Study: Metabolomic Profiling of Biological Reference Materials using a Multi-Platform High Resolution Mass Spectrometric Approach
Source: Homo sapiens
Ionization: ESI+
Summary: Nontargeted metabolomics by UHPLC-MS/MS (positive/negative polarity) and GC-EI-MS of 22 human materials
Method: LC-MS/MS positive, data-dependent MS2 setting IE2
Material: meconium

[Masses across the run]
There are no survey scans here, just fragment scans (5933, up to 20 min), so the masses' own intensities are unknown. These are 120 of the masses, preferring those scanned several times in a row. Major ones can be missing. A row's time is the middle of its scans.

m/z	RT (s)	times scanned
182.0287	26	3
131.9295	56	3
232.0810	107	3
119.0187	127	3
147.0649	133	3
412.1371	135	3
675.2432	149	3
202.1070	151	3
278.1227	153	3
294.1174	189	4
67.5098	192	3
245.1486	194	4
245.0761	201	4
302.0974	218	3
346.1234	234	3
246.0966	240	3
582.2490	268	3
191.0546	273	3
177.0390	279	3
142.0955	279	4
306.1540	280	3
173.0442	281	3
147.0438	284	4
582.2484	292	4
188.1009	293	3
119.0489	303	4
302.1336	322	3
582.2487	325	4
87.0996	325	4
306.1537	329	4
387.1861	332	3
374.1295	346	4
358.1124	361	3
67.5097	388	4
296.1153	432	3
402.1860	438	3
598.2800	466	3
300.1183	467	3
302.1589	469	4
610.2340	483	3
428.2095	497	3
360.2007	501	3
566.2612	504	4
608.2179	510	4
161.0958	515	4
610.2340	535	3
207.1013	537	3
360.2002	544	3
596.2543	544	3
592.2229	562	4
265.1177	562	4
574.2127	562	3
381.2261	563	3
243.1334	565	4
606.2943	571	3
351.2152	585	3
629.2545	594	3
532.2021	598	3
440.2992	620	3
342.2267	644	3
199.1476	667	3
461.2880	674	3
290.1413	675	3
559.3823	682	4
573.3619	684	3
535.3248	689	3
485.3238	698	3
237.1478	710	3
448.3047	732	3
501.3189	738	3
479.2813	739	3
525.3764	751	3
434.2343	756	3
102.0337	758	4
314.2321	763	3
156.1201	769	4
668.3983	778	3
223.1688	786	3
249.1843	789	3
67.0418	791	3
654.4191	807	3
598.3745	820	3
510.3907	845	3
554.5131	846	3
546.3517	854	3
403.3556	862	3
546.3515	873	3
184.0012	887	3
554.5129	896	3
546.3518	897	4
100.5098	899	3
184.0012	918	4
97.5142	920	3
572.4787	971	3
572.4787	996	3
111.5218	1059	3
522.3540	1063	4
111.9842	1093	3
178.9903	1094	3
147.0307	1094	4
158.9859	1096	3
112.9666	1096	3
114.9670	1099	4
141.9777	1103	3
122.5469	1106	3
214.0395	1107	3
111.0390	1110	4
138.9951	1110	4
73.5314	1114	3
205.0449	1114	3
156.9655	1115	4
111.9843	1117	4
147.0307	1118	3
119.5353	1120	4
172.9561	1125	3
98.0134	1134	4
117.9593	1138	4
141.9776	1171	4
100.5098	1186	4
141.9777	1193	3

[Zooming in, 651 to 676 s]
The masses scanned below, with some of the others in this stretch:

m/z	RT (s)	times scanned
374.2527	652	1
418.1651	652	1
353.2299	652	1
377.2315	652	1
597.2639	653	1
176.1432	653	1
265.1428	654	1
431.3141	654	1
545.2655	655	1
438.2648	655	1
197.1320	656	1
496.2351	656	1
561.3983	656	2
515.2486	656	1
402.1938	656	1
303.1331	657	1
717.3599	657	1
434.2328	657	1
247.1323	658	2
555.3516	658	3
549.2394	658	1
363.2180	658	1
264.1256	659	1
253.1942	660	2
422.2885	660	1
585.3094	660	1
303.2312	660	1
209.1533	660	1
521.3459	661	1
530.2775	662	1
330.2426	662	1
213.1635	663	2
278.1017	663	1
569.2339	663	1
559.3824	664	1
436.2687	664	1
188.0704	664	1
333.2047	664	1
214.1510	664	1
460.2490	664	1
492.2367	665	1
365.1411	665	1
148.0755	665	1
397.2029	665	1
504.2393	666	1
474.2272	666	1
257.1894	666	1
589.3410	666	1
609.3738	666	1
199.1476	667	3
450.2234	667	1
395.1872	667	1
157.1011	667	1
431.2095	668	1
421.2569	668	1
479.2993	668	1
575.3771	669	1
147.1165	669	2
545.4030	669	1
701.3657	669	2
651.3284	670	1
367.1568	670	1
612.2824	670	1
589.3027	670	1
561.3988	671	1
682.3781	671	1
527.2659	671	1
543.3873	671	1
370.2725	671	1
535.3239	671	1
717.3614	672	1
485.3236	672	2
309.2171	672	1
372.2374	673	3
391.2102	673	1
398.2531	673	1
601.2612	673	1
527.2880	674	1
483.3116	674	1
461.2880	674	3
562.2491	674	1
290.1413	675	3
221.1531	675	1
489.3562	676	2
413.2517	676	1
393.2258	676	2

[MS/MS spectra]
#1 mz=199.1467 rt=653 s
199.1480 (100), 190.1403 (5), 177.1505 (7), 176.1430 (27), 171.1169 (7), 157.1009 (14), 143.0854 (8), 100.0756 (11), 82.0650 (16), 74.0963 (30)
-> Mass differences fit C3H6 to 157.1009, C4H8 to 143.0854. Fragments with one fitting formula: 171.1169 C13H15+, 157.1009 C12H13+, 143.0854 C11H11+. Formula: undetermined. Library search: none.

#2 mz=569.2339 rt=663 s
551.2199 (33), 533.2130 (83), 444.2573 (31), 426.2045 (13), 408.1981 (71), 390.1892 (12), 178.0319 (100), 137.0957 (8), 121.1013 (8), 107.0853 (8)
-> Mass differences fit 2 H2O to 533.2130. Fragments with one fitting formula: 137.0957 C9H13O+, 121.1013 C9H13+, 107.0853 C8H11+. Formula: undetermined. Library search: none.

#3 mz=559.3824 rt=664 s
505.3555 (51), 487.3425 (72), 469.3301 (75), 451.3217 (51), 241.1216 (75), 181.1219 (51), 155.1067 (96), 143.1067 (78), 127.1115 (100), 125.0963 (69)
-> Fragments with one fitting formula: 155.1067 C9H15O2+, 143.1067 C8H15O2+, 127.1115 C8H15O+, 125.0963 C8H13O+. Formula: undetermined. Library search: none.

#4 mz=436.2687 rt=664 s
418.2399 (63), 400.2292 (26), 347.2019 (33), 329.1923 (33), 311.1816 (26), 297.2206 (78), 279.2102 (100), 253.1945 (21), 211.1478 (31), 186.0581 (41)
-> Ion formula probably C24H38NO6+. (p = 0.63).
Fragment ions:
- 211.1478 C16H19+
- 253.1945 C19H25+
- 279.2102 C21H27+
- 297.2206 C21H29O+

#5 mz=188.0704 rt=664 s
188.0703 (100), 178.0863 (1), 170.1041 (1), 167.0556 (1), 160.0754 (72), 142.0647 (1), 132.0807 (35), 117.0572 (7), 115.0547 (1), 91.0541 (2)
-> The ion is C11H10NO2+. (p = 1.00).
Fragment ions:
- 132.0807 C9H10N+ (loss of C2O2)
- 160.0754 C10H10NO+ (loss of CO)
- 188.0703 precursor

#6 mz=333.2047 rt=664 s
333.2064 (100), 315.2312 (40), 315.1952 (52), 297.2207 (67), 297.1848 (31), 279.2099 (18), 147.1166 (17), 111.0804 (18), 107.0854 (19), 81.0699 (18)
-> Ion formula probably C20H29O4+. (p = 0.86).
Fragment ions:
- 81.0699 C6H9+
- 107.0854 C8H11+
- 111.0804 C7H11O+
- 147.1166 C11H15+
- 297.1848 C20H25O2+ (loss of 2 H2O)
- 315.1952 C20H27O3+ (loss of H2O)
- 333.2064 precursor

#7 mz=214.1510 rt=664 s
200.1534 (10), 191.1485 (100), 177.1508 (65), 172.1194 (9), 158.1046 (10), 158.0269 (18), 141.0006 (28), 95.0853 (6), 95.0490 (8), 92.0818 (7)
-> Formula: undetermined. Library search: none.

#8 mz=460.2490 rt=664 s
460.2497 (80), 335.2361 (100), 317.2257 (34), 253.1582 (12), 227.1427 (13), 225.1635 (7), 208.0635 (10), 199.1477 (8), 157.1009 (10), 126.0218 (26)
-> Ion formula probably C26H38NO4S+. Possibly formed in the source. (p = 0.53).
Fragment ions:
- 126.0218 C2H8NO3S+
- 157.1009 C12H13+
- 199.1477 C15H19+
- 208.0635 C7H14NO4S+
- 225.1635 C17H21+
- 227.1427 C16H19O+
- 253.1582 C18H21O+
- 317.2257 C24H29+
- 335.2361 C24H31O+
- 460.2497 precursor

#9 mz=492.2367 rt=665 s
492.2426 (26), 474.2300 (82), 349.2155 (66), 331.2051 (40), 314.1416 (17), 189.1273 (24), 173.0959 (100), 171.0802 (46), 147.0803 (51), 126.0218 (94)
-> Formula: undetermined. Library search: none.

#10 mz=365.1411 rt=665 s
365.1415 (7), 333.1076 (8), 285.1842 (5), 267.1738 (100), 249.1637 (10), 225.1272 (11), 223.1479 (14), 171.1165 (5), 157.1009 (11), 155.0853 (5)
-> Ion formula probably C19H25O5S+. (p = 0.63).
Fragment ions:
- 155.0853 C12H11+
- 157.1009 C12H13+
- 171.1165 C13H15+
- 223.1479 C17H19+
- 225.1272 C16H17O+
- 267.1738 C19H23O+ (loss of H2O4S)
- 285.1842 C19H25O2+ (loss of SO3)
- 365.1415 precursor

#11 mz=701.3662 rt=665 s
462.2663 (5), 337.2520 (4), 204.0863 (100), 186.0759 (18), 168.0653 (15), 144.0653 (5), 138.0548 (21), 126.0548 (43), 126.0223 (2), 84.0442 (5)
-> Ion formula probably C34H57N2O11S+. (p = 0.66). Likely class: Steroids and steroid derivatives.
Fragment ions:
- 84.0442 C4H6NO+
- 126.0548 C6H8NO2+
- 138.0548 C7H8NO2+
- 144.0653 C6H10NO3+
- 168.0653 C8H10NO3+
- 186.0759 C8H12NO4+
- 204.0863 C8H14NO5+
- 462.2663 C26H40NO4S+

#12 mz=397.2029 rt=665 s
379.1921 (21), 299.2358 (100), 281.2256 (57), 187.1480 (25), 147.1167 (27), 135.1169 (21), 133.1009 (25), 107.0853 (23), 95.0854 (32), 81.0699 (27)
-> Likely formula C21H32O5S ([M+H]+, ion C21H33O5S+). (p = 0.82). Likely class: Steroids and steroid derivatives.
Ranked candidates for C21H32O5S [M+H]+:
- CC(=O)C1=CCC2C3CCC4CC(OS(=O)(=O)O)CCC4(C)C3CCC12C (in silico) 0.09
- CC(=O)C1CCC2C3CC=C4CCCC(OS(=O)(=O)O)C4(C)C3CCC12C 0.03
- other 0.88
Fragment ions:
- 81.0699 C6H9+
- 95.0854 C7H11+
- 107.0853 C8H11+
- 133.1009 C10H13+
- 135.1169 C10H15+
- 147.1167 C11H15+
- 187.1480 C14H19+
- 299.2358 C21H31O+ (loss of H2O4S)
- 379.1921 C21H31O4S+ (loss of H2O)

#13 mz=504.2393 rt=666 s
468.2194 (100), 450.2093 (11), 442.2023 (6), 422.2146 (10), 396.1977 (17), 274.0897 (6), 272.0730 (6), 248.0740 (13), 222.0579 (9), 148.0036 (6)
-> Mass differences fit 2 H2O to 468.2194, 3 H2O to 450.2093. Formula candidates: C27H38NO6S+, score 0.41. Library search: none.

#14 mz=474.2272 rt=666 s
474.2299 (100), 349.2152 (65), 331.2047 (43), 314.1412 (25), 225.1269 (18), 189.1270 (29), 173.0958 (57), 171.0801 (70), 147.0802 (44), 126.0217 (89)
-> Formula: undetermined. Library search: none.

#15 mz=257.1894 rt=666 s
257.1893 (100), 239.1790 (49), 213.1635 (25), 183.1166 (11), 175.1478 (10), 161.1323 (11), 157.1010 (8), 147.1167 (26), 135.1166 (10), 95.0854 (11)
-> The ion is C18H25O+. (p = 1.00).
Fragment ions:
- 95.0854 C7H11+
- 135.1166 C10H15+
- 147.1167 C11H15+
- 157.1010 C12H13+
- 161.1323 C12H17+ (loss of C6H8O)
- 175.1478 C13H19+ (loss of C5H6O)
- 183.1166 C14H15+ (loss of C4H10O)
- 213.1635 C16H21+ (loss of C2H4O)
- 239.1790 C18H23+ (loss of H2O)
- 257.1893 precursor

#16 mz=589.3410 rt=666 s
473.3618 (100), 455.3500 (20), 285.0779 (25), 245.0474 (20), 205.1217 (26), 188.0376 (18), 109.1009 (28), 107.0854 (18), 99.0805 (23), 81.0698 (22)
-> Fragments with one fitting formula: 109.1009 C8H13+, 107.0854 C8H11+, 99.0805 C6H11O+, 81.0698 C6H9+. Formula: undetermined. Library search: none.

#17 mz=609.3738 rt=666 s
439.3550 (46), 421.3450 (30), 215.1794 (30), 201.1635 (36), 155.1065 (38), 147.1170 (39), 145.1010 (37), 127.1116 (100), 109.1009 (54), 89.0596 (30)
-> Fragments with one fitting formula: 155.1065 C9H15O2+, 147.1170 C11H15+, 145.1010 C11H13+, 127.1116 C8H15O+, 109.1009 C8H13+, 89.0596 C4H9O2+. Formula candidates: C32H53N2O9+, score 0.43. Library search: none.

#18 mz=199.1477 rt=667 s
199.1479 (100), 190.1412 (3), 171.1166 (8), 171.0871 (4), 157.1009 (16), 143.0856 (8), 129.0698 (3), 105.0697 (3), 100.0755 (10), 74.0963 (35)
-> Ion formula probably C15H19+.

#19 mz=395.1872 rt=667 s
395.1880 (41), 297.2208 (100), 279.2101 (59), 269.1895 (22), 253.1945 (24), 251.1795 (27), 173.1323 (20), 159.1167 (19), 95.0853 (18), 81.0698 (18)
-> Formula candidates: C21H31O5S+, score 0.56. If C21H31O5S+: fragments: 297.2208 C21H29O+, 269.1895 C19H25O+, 253.1945 C19H25+, 251.1795 C19H23+, 173.1323 C13H17+, 159.1167 C12H15+, 95.0853 C7H11+, 81.0698 C6H9+. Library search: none. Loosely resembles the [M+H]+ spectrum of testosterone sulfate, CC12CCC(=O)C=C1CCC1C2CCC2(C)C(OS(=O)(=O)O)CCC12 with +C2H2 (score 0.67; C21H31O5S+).

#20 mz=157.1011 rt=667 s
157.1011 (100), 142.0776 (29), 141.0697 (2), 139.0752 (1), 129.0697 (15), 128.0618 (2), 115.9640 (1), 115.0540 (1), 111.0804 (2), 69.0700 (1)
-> The ion is C12H13+. (p = 0.99).
Fragment ions:
- 69.0700 C5H9+ (loss of C7H4)
- 115.0540 C9H7+ (loss of C3H6)
- 129.0697 C10H9+ (loss of C2H4)
- 141.0697 C11H9+ (loss of CH4)
- 142.0776 C11H10+•
- 157.1011 precursor

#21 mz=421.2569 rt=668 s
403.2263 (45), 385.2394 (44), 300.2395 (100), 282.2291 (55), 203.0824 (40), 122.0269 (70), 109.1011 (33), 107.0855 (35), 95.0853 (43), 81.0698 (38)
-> Fragments with one fitting formula: 109.1011 C8H13+, 107.0855 C8H11+, 95.0853 C7H11+, 81.0698 C6H9+. Formula: undetermined. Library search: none.

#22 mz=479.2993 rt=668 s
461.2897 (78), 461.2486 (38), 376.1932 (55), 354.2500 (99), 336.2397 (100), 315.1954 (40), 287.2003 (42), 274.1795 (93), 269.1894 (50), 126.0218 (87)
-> Ion formula probably C27H43O7+. (p = 0.85).
Fragment ions:
- 269.1894 C19H25O+
- 287.2003 C19H27O2+
- 315.1954 C20H27O3+
- 461.2897 C27H41O6+ (loss of H2O)

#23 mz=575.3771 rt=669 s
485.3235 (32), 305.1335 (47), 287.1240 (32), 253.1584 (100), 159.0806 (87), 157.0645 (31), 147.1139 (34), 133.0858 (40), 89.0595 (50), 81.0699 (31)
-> Fragments with one fitting formula: 133.0858 C6H13O3+, 89.0595 C4H9O2+, 81.0699 C6H9+. Formula: undetermined. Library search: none.

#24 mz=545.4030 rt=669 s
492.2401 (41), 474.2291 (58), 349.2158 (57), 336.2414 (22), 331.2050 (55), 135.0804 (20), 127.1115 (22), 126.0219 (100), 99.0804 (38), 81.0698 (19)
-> Fragments with one fitting formula: 135.0804 C9H11O+, 127.1115 C8H15O+, 99.0804 C6H11O+, 81.0698 C6H9+. Formula: undetermined. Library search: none.

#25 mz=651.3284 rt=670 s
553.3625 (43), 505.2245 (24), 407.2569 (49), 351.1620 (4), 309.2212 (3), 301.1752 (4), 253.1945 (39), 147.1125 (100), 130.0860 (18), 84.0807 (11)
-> Fragments with one fitting formula: 147.1125 C6H15N2O2+, 130.0860 C6H12NO2+, 84.0807 C5H10N+. Formula: undetermined. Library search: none.

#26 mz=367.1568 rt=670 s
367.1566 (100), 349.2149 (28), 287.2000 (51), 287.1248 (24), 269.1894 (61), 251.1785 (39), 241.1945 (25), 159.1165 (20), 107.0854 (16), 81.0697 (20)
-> Likely formula C19H26O5S ([M+H]+, ion C19H27O5S+). (p = 0.77).
Fragment ions:
- 81.0697 C6H9+
- 107.0854 C8H11+
- 159.1165 C12H15+
- 241.1945 C18H25+
- 269.1894 C19H25O+ (loss of H2O4S)
- 287.2000 C19H27O2+ (loss of SO3)
- 367.1566 precursor

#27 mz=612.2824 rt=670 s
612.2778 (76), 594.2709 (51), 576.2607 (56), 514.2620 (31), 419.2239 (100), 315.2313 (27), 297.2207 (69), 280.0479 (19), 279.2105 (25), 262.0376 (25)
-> Mass differences fit H2O to 594.2709, 2 H2O to 576.2607. Formula: undetermined. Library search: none.

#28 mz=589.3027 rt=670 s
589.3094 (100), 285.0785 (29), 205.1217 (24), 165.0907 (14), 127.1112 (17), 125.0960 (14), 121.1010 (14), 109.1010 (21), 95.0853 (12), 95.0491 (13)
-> Fragments with one fitting formula: 127.1112 C8H15O+, 125.0960 C8H13O+, 121.1010 C9H13+, 109.1010 C8H13+, 95.0853 C7H11+, 95.0491 C6H7O+. Formula: undetermined. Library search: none.

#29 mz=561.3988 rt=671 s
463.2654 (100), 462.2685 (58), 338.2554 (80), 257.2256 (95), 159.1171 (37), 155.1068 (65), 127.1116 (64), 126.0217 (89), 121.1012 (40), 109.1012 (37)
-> Fragments with one fitting formula: 159.1171 C12H15+, 155.1068 C9H15O2+, 127.1116 C8H15O+, 121.1012 C9H13+, 109.1012 C8H13+. Formula: undetermined. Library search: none.

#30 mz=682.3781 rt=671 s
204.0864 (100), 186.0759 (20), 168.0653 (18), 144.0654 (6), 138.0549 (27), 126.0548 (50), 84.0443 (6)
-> Ion formula probably C35H56NO12+. (p = 0.71).
Fragment ions:
- 84.0443 C4H6NO+
- 126.0548 C6H8NO2+
- 138.0549 C7H8NO2+
- 144.0654 C6H10NO3+
- 168.0653 C8H10NO3+
- 186.0759 C8H12NO4+
- 204.0864 C8H14NO5+

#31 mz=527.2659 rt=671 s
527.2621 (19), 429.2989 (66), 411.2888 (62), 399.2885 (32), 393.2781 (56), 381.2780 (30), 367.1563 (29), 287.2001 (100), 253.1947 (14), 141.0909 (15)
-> Ion formula probably C27H43O8S+. (p = 0.81).
Fragment ions:
- 141.0909 C8H13O2+
- 253.1947 C19H25+
- 287.2001 C19H27O2+
- 367.1563 C19H27O5S+
- 381.2780 C26H37O2+
- 399.2885 C26H39O3+
- 429.2989 C27H41O4+ (loss of H2O4S)
- 527.2621 precursor

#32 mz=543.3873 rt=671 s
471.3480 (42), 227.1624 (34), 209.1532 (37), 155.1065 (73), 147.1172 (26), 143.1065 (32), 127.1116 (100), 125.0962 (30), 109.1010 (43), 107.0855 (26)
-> Ion formula probably C30H55O8+. (p = 0.57).
Fragment ions:
- 107.0855 C8H11+
- 109.1010 C8H13+
- 125.0962 C8H13O+
- 127.1116 C8H15O+
- 143.1065 C8H15O2+
- 147.1172 C11H15+
- 155.1065 C9H15O2+
- 209.1532 C13H21O2+
- 471.3480 C30H47O4+

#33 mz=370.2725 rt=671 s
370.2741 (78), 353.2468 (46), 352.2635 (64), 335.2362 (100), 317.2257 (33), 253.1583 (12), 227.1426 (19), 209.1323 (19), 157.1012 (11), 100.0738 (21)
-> The ion is C24H36NO2+. (p = 1.00). Likely class: Steroids and steroid derivatives.
Fragment ions:
- 157.1012 C12H13+
- 209.1323 C16H17+
- 227.1426 C16H19O+
- 253.1583 C18H21O+
- 317.2257 C24H29+ (loss of 2 H2O + NH3)
- 335.2362 C24H31O+ (loss of H2O + NH3)
- 352.2635 C24H34NO+ (loss of H2O)
- 353.2468 C24H33O2+ (loss of NH3)
- 370.2741 precursor

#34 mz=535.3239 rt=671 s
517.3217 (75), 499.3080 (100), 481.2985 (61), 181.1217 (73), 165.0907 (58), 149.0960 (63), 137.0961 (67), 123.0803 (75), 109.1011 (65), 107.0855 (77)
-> Ion formula probably C30H47O8+. (p = 0.63).
Fragment ions:
- 107.0855 C8H11+
- 109.1011 C8H13+
- 123.0803 C8H11O+
- 137.0961 C9H13O+
- 149.0960 C10H13O+
- 165.0907 C10H13O2+
- 181.1217 C11H17O2+

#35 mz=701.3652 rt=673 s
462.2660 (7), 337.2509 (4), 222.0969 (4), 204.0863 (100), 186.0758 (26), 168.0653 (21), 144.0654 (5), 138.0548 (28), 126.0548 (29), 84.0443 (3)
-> Ion formula probably C34H57N2O11S+. (p = 0.66). Likely class: Steroids and steroid derivatives.
Fragment ions:
- 126.0548 C6H8NO2+
- 138.0548 C7H8NO2+
- 144.0654 C6H10NO3+
- 168.0653 C8H10NO3+
- 186.0758 C8H12NO4+
- 204.0863 C8H14NO5+
- 462.2660 C26H40NO4S+

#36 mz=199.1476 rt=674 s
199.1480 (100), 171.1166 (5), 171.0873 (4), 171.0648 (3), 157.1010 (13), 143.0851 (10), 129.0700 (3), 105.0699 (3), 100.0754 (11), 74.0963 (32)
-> Ion formula probably C15H19+.

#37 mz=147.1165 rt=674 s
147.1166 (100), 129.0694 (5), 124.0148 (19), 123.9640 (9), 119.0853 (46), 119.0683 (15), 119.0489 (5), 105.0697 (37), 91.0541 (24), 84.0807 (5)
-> The ion is C11H15+. A better scan would help confirm this. (p = 0.98).
Fragment ions:
- 91.0541 C7H7+ (loss of C4H8)
- 105.0697 C8H9+ (loss of C3H6)
- 119.0853 C9H11+ (loss of C2H4)
- 147.1166 precursor

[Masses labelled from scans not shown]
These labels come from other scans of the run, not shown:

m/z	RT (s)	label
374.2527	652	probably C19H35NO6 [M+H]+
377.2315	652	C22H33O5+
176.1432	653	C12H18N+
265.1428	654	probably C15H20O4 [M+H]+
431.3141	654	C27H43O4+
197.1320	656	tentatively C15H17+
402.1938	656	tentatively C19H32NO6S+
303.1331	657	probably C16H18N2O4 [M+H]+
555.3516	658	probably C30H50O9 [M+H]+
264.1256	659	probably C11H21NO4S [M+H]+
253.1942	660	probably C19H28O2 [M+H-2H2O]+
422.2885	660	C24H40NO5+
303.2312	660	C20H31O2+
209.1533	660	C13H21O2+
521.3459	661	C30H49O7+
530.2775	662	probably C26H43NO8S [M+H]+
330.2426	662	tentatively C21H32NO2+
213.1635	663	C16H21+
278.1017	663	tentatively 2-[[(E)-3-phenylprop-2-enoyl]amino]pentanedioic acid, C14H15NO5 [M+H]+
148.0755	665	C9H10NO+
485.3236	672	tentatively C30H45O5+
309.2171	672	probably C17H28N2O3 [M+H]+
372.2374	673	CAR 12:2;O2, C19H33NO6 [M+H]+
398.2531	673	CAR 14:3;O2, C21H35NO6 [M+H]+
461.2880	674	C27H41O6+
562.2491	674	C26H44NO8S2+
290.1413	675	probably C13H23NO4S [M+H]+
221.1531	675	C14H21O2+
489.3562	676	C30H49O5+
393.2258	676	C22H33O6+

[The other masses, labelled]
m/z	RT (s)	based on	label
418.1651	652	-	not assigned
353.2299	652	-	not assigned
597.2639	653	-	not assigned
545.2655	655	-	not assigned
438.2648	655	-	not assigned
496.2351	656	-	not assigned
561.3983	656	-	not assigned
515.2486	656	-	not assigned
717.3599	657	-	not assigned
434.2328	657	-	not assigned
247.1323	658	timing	probably [M+H-H2O]+ of the molecule that gives 265.1428 (C15H20O4)
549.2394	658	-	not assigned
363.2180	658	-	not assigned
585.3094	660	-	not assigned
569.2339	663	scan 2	not assigned
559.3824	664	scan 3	not assigned
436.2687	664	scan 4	tentatively C24H38NO6+
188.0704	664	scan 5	C11H10NO2+
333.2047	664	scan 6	tentatively C20H29O4+
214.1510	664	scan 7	not assigned
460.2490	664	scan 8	tentatively C26H38NO4S+
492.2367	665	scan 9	not assigned
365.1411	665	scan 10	tentatively C19H25O5S+
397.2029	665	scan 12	probably C21H32O5S [M+H]+
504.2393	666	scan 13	not assigned
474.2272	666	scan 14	not assigned
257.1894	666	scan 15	C18H25O+
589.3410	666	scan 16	not assigned
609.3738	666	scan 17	not assigned
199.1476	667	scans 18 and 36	tentatively C15H19+
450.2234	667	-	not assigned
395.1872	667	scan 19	not assigned
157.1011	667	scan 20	C12H13+
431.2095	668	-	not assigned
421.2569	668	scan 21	not assigned
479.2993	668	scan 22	tentatively C27H43O7+
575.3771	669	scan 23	not assigned
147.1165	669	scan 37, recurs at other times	probably C11H15+ (perhaps background, or a peak's tail)
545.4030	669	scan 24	not assigned
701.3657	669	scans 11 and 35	tentatively C34H57N2O11S+
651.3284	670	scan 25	not assigned
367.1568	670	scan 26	probably C19H26O5S [M+H]+
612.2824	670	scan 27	not assigned
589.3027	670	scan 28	not assigned
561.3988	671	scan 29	not assigned
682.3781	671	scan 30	tentatively C35H56NO12+
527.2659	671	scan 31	tentatively C27H43O8S+
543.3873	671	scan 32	tentatively C30H55O8+
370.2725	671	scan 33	C24H36NO2+
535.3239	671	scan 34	tentatively C30H47O8+
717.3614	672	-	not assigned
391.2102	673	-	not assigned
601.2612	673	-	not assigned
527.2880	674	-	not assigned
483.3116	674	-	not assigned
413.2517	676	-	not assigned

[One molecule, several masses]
- At 654 s, 2 masses probably come from one molecule, C15H20O4: 265.1428 [M+H]+ and 247.1323 [M+H-H2O]+.